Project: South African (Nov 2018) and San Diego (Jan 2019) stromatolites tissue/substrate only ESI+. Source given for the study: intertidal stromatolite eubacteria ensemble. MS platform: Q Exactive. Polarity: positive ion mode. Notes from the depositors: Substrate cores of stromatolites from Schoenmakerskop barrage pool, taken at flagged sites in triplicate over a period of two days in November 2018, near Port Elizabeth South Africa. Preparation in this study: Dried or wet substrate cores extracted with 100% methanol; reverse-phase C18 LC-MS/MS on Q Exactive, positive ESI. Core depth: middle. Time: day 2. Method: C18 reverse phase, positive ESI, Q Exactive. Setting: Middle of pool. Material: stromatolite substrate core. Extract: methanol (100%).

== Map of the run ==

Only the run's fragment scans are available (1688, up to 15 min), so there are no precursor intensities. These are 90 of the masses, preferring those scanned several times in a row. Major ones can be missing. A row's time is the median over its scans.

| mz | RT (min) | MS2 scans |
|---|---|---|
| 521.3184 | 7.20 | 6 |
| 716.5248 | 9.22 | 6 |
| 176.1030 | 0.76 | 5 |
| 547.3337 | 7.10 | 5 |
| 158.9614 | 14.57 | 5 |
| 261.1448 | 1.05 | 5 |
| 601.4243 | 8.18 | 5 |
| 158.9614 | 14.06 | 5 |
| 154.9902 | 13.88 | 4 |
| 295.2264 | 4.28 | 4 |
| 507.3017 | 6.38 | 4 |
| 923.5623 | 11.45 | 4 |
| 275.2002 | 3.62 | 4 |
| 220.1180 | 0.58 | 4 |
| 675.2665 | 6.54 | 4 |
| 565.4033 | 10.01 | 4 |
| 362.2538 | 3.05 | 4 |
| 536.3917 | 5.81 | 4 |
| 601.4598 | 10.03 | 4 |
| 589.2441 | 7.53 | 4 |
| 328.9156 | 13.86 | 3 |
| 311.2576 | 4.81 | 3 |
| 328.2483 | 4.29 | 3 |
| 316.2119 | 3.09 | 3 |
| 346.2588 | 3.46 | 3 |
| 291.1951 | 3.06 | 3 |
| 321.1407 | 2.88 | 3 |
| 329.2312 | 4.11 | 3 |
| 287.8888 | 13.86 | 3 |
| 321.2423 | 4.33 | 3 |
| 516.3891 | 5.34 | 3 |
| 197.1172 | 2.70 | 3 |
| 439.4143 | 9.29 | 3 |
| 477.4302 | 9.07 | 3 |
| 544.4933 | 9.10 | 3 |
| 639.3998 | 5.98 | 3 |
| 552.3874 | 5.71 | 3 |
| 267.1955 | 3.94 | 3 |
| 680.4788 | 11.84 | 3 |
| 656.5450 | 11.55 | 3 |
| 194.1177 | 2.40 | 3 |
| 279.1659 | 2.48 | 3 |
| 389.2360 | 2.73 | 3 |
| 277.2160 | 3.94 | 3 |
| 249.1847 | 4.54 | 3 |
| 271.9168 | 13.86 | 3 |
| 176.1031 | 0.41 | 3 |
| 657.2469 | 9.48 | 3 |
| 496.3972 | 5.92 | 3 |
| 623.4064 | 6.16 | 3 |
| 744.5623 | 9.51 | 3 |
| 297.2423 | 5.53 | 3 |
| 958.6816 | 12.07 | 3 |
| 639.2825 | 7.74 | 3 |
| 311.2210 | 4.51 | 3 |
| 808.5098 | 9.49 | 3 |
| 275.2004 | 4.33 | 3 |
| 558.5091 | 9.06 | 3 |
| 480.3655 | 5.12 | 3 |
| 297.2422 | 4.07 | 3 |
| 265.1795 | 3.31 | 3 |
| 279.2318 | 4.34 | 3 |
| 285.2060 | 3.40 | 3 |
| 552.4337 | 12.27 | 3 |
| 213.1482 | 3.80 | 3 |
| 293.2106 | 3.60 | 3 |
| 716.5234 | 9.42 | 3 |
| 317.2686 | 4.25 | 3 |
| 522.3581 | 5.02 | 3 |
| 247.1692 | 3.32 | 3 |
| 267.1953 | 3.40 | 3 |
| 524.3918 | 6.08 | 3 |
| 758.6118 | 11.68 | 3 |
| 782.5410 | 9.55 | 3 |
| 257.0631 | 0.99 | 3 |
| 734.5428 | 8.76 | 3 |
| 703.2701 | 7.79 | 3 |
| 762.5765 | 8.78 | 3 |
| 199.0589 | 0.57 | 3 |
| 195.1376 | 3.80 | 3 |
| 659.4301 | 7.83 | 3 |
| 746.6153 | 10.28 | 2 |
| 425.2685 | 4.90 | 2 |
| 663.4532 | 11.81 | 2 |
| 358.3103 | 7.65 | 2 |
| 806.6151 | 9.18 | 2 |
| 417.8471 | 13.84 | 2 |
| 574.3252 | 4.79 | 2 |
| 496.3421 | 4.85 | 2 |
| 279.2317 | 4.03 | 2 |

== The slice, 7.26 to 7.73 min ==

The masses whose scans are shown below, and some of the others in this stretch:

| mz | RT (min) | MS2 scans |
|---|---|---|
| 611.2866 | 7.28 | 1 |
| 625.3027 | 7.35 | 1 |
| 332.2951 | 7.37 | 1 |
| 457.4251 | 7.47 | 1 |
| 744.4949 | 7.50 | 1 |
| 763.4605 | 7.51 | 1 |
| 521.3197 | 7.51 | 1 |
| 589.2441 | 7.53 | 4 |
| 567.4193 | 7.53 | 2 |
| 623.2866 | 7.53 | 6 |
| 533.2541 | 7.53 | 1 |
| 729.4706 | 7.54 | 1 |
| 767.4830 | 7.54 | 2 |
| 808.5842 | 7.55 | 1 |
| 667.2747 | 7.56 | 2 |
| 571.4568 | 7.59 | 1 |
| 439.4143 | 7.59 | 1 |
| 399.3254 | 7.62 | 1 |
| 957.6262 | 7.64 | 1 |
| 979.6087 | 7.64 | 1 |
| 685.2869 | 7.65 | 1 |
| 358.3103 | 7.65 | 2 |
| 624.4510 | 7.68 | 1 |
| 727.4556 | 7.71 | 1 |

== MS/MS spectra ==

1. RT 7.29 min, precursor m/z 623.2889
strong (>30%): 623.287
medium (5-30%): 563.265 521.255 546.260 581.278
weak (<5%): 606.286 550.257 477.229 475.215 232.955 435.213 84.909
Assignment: Best ion formula, uncertain: C36H39N4O6+. This scan alone may not settle the call.
Possible structures for C36H38N4O6 [M+H]+ (probability):
  14% COC(=O)CCC1=C(C)C2=NC1=CC1=NC(=CC3=NC(=Cc4[nH]c(c(=C(C)O)c4C)=C2)C(C(C)=O)=C3C)C(C)=C1CCC(=O)OC
  5% CC=C1c2cc3[nH]c4c(c3C)C(=O)C(C(=O)OC)c4c3nc(cc4[nH]c(cc(n2)C1C)c(C(C)=O)c4C)C(C)C3CCC(=O)OC
  3% COC(=O)CCC1=C(C)c2cc3nc(cc4[nH]c(cc5[nH]c(cc1n2)c(CCC(=O)OC)c5C)c(CC=O)c4C)C(CC=O)=C3C
  78% other
Peak assignments:
  623.287: C36H39N4O6+ (precursor)
  606.286: C36H38N4O5+•
  563.265: C34H35N4O4+ (loss of C2H4O2)
  546.260: C31H36N3O6+ (loss of C5H3N)
  521.255: C32H33N4O3+
  477.229: C30H29N4O2+
  435.213: C34H27+

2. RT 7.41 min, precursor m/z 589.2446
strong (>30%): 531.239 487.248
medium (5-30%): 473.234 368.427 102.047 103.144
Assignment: Candidate ion formulas, none certain: C22H41N2O16+, score 0.39. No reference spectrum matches.

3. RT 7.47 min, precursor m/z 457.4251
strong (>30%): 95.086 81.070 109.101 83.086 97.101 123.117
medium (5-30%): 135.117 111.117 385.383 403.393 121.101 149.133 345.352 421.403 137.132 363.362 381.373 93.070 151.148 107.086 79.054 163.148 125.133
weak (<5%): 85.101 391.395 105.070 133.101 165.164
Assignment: Ion C28H57O4+, likely [M+H]+ of C28H56O4; structure open.
Possible structures for C28H56O4 [M+H]+ (probability):
  17% 2-[1,2,2-tris(2-hydroxyethyl)cycloicosyl]ethanol, OCCC1(CCO)CCCCCCCCCCCCCCCCCCC1(CCO)CCO
  4% [1,2,2-tris(hydroxymethyl)cyclotetracosyl]methanol, OCC1(CO)CCCCCCCCCCCCCCCCCCCCCCC1(CO)CO
  79% other
Peak assignments:
  421.403: C28H53O2+ (loss of 2 H2O)
  403.393: C28H51O+ (loss of 3 H2O)
  385.383: C28H49+
  381.373: C25H49O2+ (loss of C3H8O2)
  363.362: C25H47O+
  345.352: C25H45+
  163.148: C12H19+
  151.148: C11H19+
  149.133: C11H17+
  137.132: C10H17+
  135.117: C10H15+
  125.133: C9H17+
  123.117: C9H15+
  111.117: C8H15+
  109.101: C8H13+
  107.086: C8H11+
  97.101: C7H13+
  95.086: C7H11+
  93.070: C7H9+
  85.101: C6H13+
  83.086: C6H11+
  81.070: C6H9+
  79.054: C6H7+

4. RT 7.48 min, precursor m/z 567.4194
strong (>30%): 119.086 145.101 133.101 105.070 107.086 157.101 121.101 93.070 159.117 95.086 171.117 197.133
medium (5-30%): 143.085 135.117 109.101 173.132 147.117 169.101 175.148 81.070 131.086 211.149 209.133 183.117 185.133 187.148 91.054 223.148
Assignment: Ion C40H55O2+, likely [M+H]+ of C40H54O2; structure open. Likely class: Prenol lipids.
Possible structures for C40H54O2 [M+H]+ (probability):
  11% Diatoxanthin, CC(C#CC1=C(C)CC(O)CC1(C)C)=CC=CC(C)=CC=CC=C(C)C=CC=C(C)C=CC1=C(C)CC(O)CC1(C)C
  89% other
Peak assignments:
  223.148: C17H19+
  211.149: C16H19+
  197.133: C15H17+
  187.148: C14H19+
  185.133: C14H17+
  183.117: C14H15+
  175.148: C13H19+
  173.132: C13H17+
  171.117: C13H15+
  169.101: C13H13+
  159.117: C12H15+
  157.101: C12H13+
  147.117: C11H15+
  145.101: C11H13+
  143.085: C11H11+
  135.117: C10H15+
  133.101: C10H13+
  131.086: C10H11+
  119.086: C9H11+
  109.101: C8H13+
  107.086: C8H11+
  105.070: C8H9+
  95.086: C7H11+
  93.070: C7H9+
  91.054: C7H7+
  81.070: C6H9+

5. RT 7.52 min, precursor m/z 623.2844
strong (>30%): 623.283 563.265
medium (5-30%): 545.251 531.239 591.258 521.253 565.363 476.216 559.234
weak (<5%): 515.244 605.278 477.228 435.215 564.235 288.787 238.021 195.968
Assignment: Ion C36H39N4O6+, likely [M+H]+ of C36H38N4O6; structure open. This scan alone may not settle the call.
Possible structures for C36H38N4O6 [M+H]+ (probability):
  16% COC(=O)CCC1=C(C)C2=NC1=CC1=NC(=CC3=NC(=Cc4[nH]c(c(=C(C)O)c4C)=C2)C(C(C)=O)=C3C)C(C)=C1CCC(=O)OC
  6% CC=C1c2cc3[nH]c4c(c3C)C(=O)C(C(=O)OC)c4c3nc(cc4[nH]c(cc(n2)C1C)c(C(C)=O)c4C)C(C)C3CCC(=O)OC
  4% COC(=O)CCC1=C(C)c2cc3nc(cc4[nH]c(cc5[nH]c(cc1n2)c(CCC(=O)OC)c5C)c(CC=O)c4C)C(CC=O)=C3C
  74% other
Peak assignments:
  623.283: C36H39N4O6+ (precursor)
  605.278: C36H37N4O5+ (loss of H2O)
  591.258: C35H35N4O5+ (loss of CH4O)
  563.265: C34H35N4O4+ (loss of C2H4O2)
  559.234: C34H31N4O4+
  545.251: C31H35N3O6+•
  531.239: C33H31N4O3+ (loss of C3H8O3)
  521.253: C32H33N4O3+
  477.228: C30H29N4O2+
  476.216: C27H30N3O5+

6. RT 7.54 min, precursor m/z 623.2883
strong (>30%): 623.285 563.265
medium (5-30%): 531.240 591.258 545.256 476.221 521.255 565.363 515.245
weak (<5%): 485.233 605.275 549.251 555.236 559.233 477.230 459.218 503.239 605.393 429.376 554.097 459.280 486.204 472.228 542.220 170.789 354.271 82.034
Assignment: Ion C36H39N4O6+, likely [M+H]+ of C36H38N4O6; structure open. This scan alone may not settle the call.
Possible structures for C36H38N4O6 [M+H]+ (probability):
  16% COC(=O)CCC1=C(C)C2=NC1=CC1=NC(=CC3=NC(=Cc4[nH]c(c(=C(C)O)c4C)=C2)C(C(C)=O)=C3C)C(C)=C1CCC(=O)OC
  6% CC=C1c2cc3[nH]c4c(c3C)C(=O)C(C(=O)OC)c4c3nc(cc4[nH]c(cc(n2)C1C)c(C(C)=O)c4C)C(C)C3CCC(=O)OC
  4% COC(=O)CCC1=C(C)c2cc3nc(cc4[nH]c(cc5[nH]c(cc1n2)c(CCC(=O)OC)c5C)c(CC=O)c4C)C(CC=O)=C3C
  74% other
Peak assignments:
  623.285: C36H39N4O6+ (precursor)
  605.275: C36H37N4O5+ (loss of H2O)
  591.258: C35H35N4O5+ (loss of CH4O)
  563.265: C34H35N4O4+ (loss of C2H4O2)
  559.233: C34H31N4O4+
  521.255: C32H33N4O3+
  476.221: C32H30NO3+
  472.228: C33H30NO2+
  459.280: C33H35N2+

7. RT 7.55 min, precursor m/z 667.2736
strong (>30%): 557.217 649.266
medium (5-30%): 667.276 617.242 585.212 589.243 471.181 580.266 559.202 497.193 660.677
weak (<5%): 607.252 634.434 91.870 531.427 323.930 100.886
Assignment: Ion C37H39N4O8+, likely [M+H]+ of C37H38N4O8; structure open.
Peak assignments:
  667.276: C37H39N4O8+ (precursor)
  649.266: C37H37N4O7+ (loss of H2O)
  607.252: C35H35N4O6+ (loss of C2H4O2)
  589.243: C35H33N4O5+ (loss of C2H6O3)
  585.212: C35H29N4O5+
  497.193: C26H29N2O8+

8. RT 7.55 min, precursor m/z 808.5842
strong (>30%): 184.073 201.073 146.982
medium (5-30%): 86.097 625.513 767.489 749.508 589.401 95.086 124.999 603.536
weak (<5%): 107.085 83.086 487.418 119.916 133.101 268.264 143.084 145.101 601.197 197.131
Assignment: Best ion formula, uncertain: C44H84NNaO8P+. This scan alone may not settle the call.
Peak assignments:
  749.508: C41H75NaO8P+ (loss of C3H9N)
  603.536: C39H71O4+
  589.401: C33H59NaO5P+
  201.073: C7H14NaO5+
  146.982: C2H5NaO4P+
  95.086: C7H11+
  86.097: C5H12N+

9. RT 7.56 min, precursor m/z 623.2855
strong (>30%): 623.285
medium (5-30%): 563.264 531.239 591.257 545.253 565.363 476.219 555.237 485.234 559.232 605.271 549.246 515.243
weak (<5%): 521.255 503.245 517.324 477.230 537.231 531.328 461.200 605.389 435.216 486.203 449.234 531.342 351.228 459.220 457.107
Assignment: Ion C36H39N4O6+, likely [M+H]+ of C36H38N4O6; structure open. This scan alone may not settle the call.
Possible structures for C36H38N4O6 [M+H]+ (probability):
  16% COC(=O)CCC1=C(C)C2=NC1=CC1=NC(=CC3=NC(=Cc4[nH]c(c(=C(C)O)c4C)=C2)C(C(C)=O)=C3C)C(C)=C1CCC(=O)OC
  6% CC=C1c2cc3[nH]c4c(c3C)C(=O)C(C(=O)OC)c4c3nc(cc4[nH]c(cc(n2)C1C)c(C(C)=O)c4C)C(C)C3CCC(=O)OC
  4% COC(=O)CCC1=C(C)c2cc3nc(cc4[nH]c(cc5[nH]c(cc1n2)c(CCC(=O)OC)c5C)c(CC=O)c4C)C(CC=O)=C3C
  74% other
Peak assignments:
  623.285: C36H39N4O6+ (precursor)
  591.257: C35H35N4O5+ (loss of CH4O)
  563.264: C34H35N4O4+ (loss of C2H4O2)
  559.232: C34H31N4O4+
  555.237: C35H31N4O3+
  545.253: C34H33N4O3+ (loss of C2H6O3)
  531.239: C33H31N4O3+ (loss of C3H8O3)
  521.255: C32H33N4O3+
  503.245: C32H31N4O2+
  486.203: C28H28N3O5+
  476.219: C27H30N3O5+
  461.200: C34H25N2+

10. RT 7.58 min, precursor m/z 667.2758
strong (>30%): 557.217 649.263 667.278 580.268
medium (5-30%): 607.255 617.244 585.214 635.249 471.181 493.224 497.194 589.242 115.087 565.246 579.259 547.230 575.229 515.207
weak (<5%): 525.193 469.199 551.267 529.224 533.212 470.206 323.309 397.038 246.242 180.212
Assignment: Ion C37H39N4O8+, likely [M+H]+ of C37H38N4O8; structure open. Likely class: Tetrapyrroles and derivatives.
Peak assignments:
  667.278: C37H39N4O8+ (precursor)
  649.263: C37H37N4O7+ (loss of H2O)
  635.249: C36H35N4O7+ (loss of CH4O)
  607.255: C35H35N4O6+ (loss of C2H4O2)
  585.214: C35H29N4O5+
  579.259: C34H35N4O5+ (loss of C3H4O3)
  575.229: C34H31N4O5+ (loss of C3H8O3)
  565.246: C33H33N4O5+
  115.087: C5H11N2O+

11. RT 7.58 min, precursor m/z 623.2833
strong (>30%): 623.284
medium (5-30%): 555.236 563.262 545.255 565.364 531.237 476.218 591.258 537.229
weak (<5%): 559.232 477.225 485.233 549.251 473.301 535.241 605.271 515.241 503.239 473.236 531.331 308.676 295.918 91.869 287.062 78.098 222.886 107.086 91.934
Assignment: Best ion formula, uncertain: C36H39N4O6+. This scan alone may not settle the call.
Possible structures for C36H38N4O6 [M+H]+ (probability):
  12% COC(=O)CCC1=C(C)C2=NC1=CC1=NC(=CC3=NC(=Cc4[nH]c(c(=C(C)O)c4C)=C2)C(C(C)=O)=C3C)C(C)=C1CCC(=O)OC
  4% CC=C1c2cc3[nH]c4c(c3C)C(=O)C(C(=O)OC)c4c3nc(cc4[nH]c(cc(n2)C1C)c(C(C)=O)c4C)C(C)C3CCC(=O)OC
  3% COC(=O)CCC1=C(C)c2cc3nc(cc4[nH]c(cc5[nH]c(cc1n2)c(CCC(=O)OC)c5C)c(CC=O)c4C)C(CC=O)=C3C
  81% other
Peak assignments:
  623.284: C36H39N4O6+ (precursor)
  591.258: C35H35N4O5+ (loss of CH4O)
  559.232: C34H31N4O4+
  555.236: C32H33N3O6+•
  545.255: C34H33N4O3+ (loss of C2H6O3)
  531.237: C33H31N4O3+ (loss of C3H8O3)
  515.241: C32H35O6+
  476.218: C27H30N3O5+
  107.086: C8H11+

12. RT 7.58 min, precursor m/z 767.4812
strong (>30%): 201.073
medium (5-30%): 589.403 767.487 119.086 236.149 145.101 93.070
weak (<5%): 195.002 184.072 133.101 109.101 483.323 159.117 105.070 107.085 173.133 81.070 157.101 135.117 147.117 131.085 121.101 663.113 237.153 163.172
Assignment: Ion C47H68NaO7+, likely [M+Na]+ of C47H68O7; structure open.
Peak assignments:
  767.487: C47H68NaO7+ (precursor)
  589.403: C40H54NaO2+
  201.073: C7H14NaO5+
  145.101: C11H13+
  133.101: C10H13+
  119.086: C9H11+
  109.101: C8H13+
  93.070: C7H9+

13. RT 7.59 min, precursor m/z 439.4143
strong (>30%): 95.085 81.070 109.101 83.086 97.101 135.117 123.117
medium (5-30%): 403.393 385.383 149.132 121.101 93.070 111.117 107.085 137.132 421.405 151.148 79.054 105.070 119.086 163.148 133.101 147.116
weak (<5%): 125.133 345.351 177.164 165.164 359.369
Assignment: Ion formula C28H55O3+; adduct and structure open.
Peak assignments:
  421.405: C28H53O2+ (loss of H2O)
  403.393: C28H51O+ (loss of 2 H2O)
  385.383: C28H49+ (loss of 3 H2O)
  359.369: C26H47+
  345.351: C25H45+
  177.164: C13H21+
  165.164: C12H21+
  163.148: C12H19+
  151.148: C11H19+
  149.132: C11H17+
  147.116: C11H15+
  137.132: C10H17+
  135.117: C10H15+
  133.101: C10H13+
  125.133: C9H17+
  123.117: C9H15+
  119.086: C9H11+
  111.117: C8H15+
  109.101: C8H13+
  107.085: C8H11+
  105.070: C8H9+
  97.101: C7H13+
  95.085: C7H11+
  93.070: C7H9+
  83.086: C6H11+
  81.070: C6H9+
  79.054: C6H7+

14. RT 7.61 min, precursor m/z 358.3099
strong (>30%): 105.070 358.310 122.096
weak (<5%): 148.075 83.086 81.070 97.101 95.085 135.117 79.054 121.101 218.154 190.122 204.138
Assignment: Ion C24H40NO+, likely [M+H]+ of C24H39NO; structure open.
Peak assignments:
  358.310: C24H40NO+ (precursor)
  148.075: C9H10NO+
  122.096: C8H12N+
  105.070: C8H9+

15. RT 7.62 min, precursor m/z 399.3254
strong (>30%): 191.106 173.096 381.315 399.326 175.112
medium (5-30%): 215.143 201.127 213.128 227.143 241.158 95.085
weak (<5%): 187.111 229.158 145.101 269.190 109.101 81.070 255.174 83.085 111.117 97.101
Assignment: Ion C27H43O2+, likely [M+H]+ of C27H42O2; structure open.
Possible structures for C27H42O2 [M+H]+ (probability):
  44% CC(C)CCCC(C)C1CCC2C3=C(CCC21C)C1(C)CCC(O)CC1=CC3=O
  6% CC1=C(C=CC2=CCCC3(C)C2CCC3C(C)CCCC(C)C)CC(O)CC1=O
  50% other
Peak assignments:
  399.326: C27H43O2+ (precursor)
  381.315: C27H41O+ (loss of H2O)
  241.158: C17H21O+
  229.158: C16H21O+
  227.143: C16H19O+
  215.143: C15H19O+
  213.128: C15H17O+
  201.127: C14H17O+
  191.106: C12H15O2+
  187.111: C13H15O+
  175.112: C12H15O+
  173.096: C12H13O+
  95.085: C7H11+

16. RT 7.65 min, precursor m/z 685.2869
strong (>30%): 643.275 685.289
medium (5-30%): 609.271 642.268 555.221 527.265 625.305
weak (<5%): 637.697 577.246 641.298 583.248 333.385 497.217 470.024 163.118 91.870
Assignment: Best ion formula, uncertain: C37H41N4O9+. This ion alone may not settle the call.
Peak assignments:
  685.289: C37H41N4O9+ (precursor)
  643.275: C35H39N4O8+ (loss of C2H2O)
  641.298: C36H41N4O7+ (loss of CO2)
  609.271: C35H37N4O6+ (loss of C2H4O3)
  577.246: C34H33N4O5+

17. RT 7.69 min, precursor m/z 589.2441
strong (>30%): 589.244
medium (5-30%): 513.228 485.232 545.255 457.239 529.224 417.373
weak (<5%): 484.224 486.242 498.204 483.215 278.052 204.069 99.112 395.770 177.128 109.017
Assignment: Mass differences fit CO2 to 545.255, C2H4O2 to 529.224. Formula: undetermined. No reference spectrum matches.

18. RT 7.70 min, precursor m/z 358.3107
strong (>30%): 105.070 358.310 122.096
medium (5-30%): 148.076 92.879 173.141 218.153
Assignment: Ion C24H40NO+, likely [M+H]+ of C24H39NO; structure open.
Peak assignments:
  358.310: C24H40NO+ (precursor)
  218.153: C14H20NO+
  148.076: C9H10NO+
  122.096: C8H12N+
  105.070: C8H9+

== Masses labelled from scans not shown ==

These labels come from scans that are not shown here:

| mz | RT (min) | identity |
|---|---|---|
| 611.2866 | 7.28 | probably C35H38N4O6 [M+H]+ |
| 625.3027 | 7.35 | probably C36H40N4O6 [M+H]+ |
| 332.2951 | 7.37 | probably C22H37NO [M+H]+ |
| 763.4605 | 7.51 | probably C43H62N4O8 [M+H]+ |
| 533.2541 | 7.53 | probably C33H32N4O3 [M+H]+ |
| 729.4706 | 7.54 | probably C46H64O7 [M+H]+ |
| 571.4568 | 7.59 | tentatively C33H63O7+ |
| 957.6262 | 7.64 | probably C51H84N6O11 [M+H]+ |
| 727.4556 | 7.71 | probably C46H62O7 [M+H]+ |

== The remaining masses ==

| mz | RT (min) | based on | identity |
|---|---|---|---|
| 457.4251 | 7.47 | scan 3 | probably C28H56O4 [M+H]+ |
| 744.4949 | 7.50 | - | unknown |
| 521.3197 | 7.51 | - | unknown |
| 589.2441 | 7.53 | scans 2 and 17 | unknown |
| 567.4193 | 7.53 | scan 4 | probably C40H54O2 [M+H]+ |
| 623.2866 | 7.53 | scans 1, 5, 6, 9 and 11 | probably C36H38N4O6 [M+H]+ |
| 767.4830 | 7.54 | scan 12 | probably C47H68O7 [M+Na]+ |
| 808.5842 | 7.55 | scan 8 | tentatively C44H84NNaO8P+ |
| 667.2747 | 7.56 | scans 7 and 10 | probably C37H38N4O8 [M+H]+ |
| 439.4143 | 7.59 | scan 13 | C28H55O3+ |
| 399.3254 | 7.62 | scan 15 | probably C27H42O2 [M+H]+ |
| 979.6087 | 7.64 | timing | probably [M+Na]+ of the molecule that gives 957.6262 (C51H84N6O11) |
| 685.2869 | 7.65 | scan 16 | tentatively C37H41N4O9+ |
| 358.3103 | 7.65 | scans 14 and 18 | probably C24H39NO [M+H]+ |
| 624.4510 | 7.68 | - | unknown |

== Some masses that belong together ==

- At 7.64 min, 2 masses probably come from one molecule, C51H84N6O11: 957.6262 [M+H]+ and 979.6087 [M+Na]+.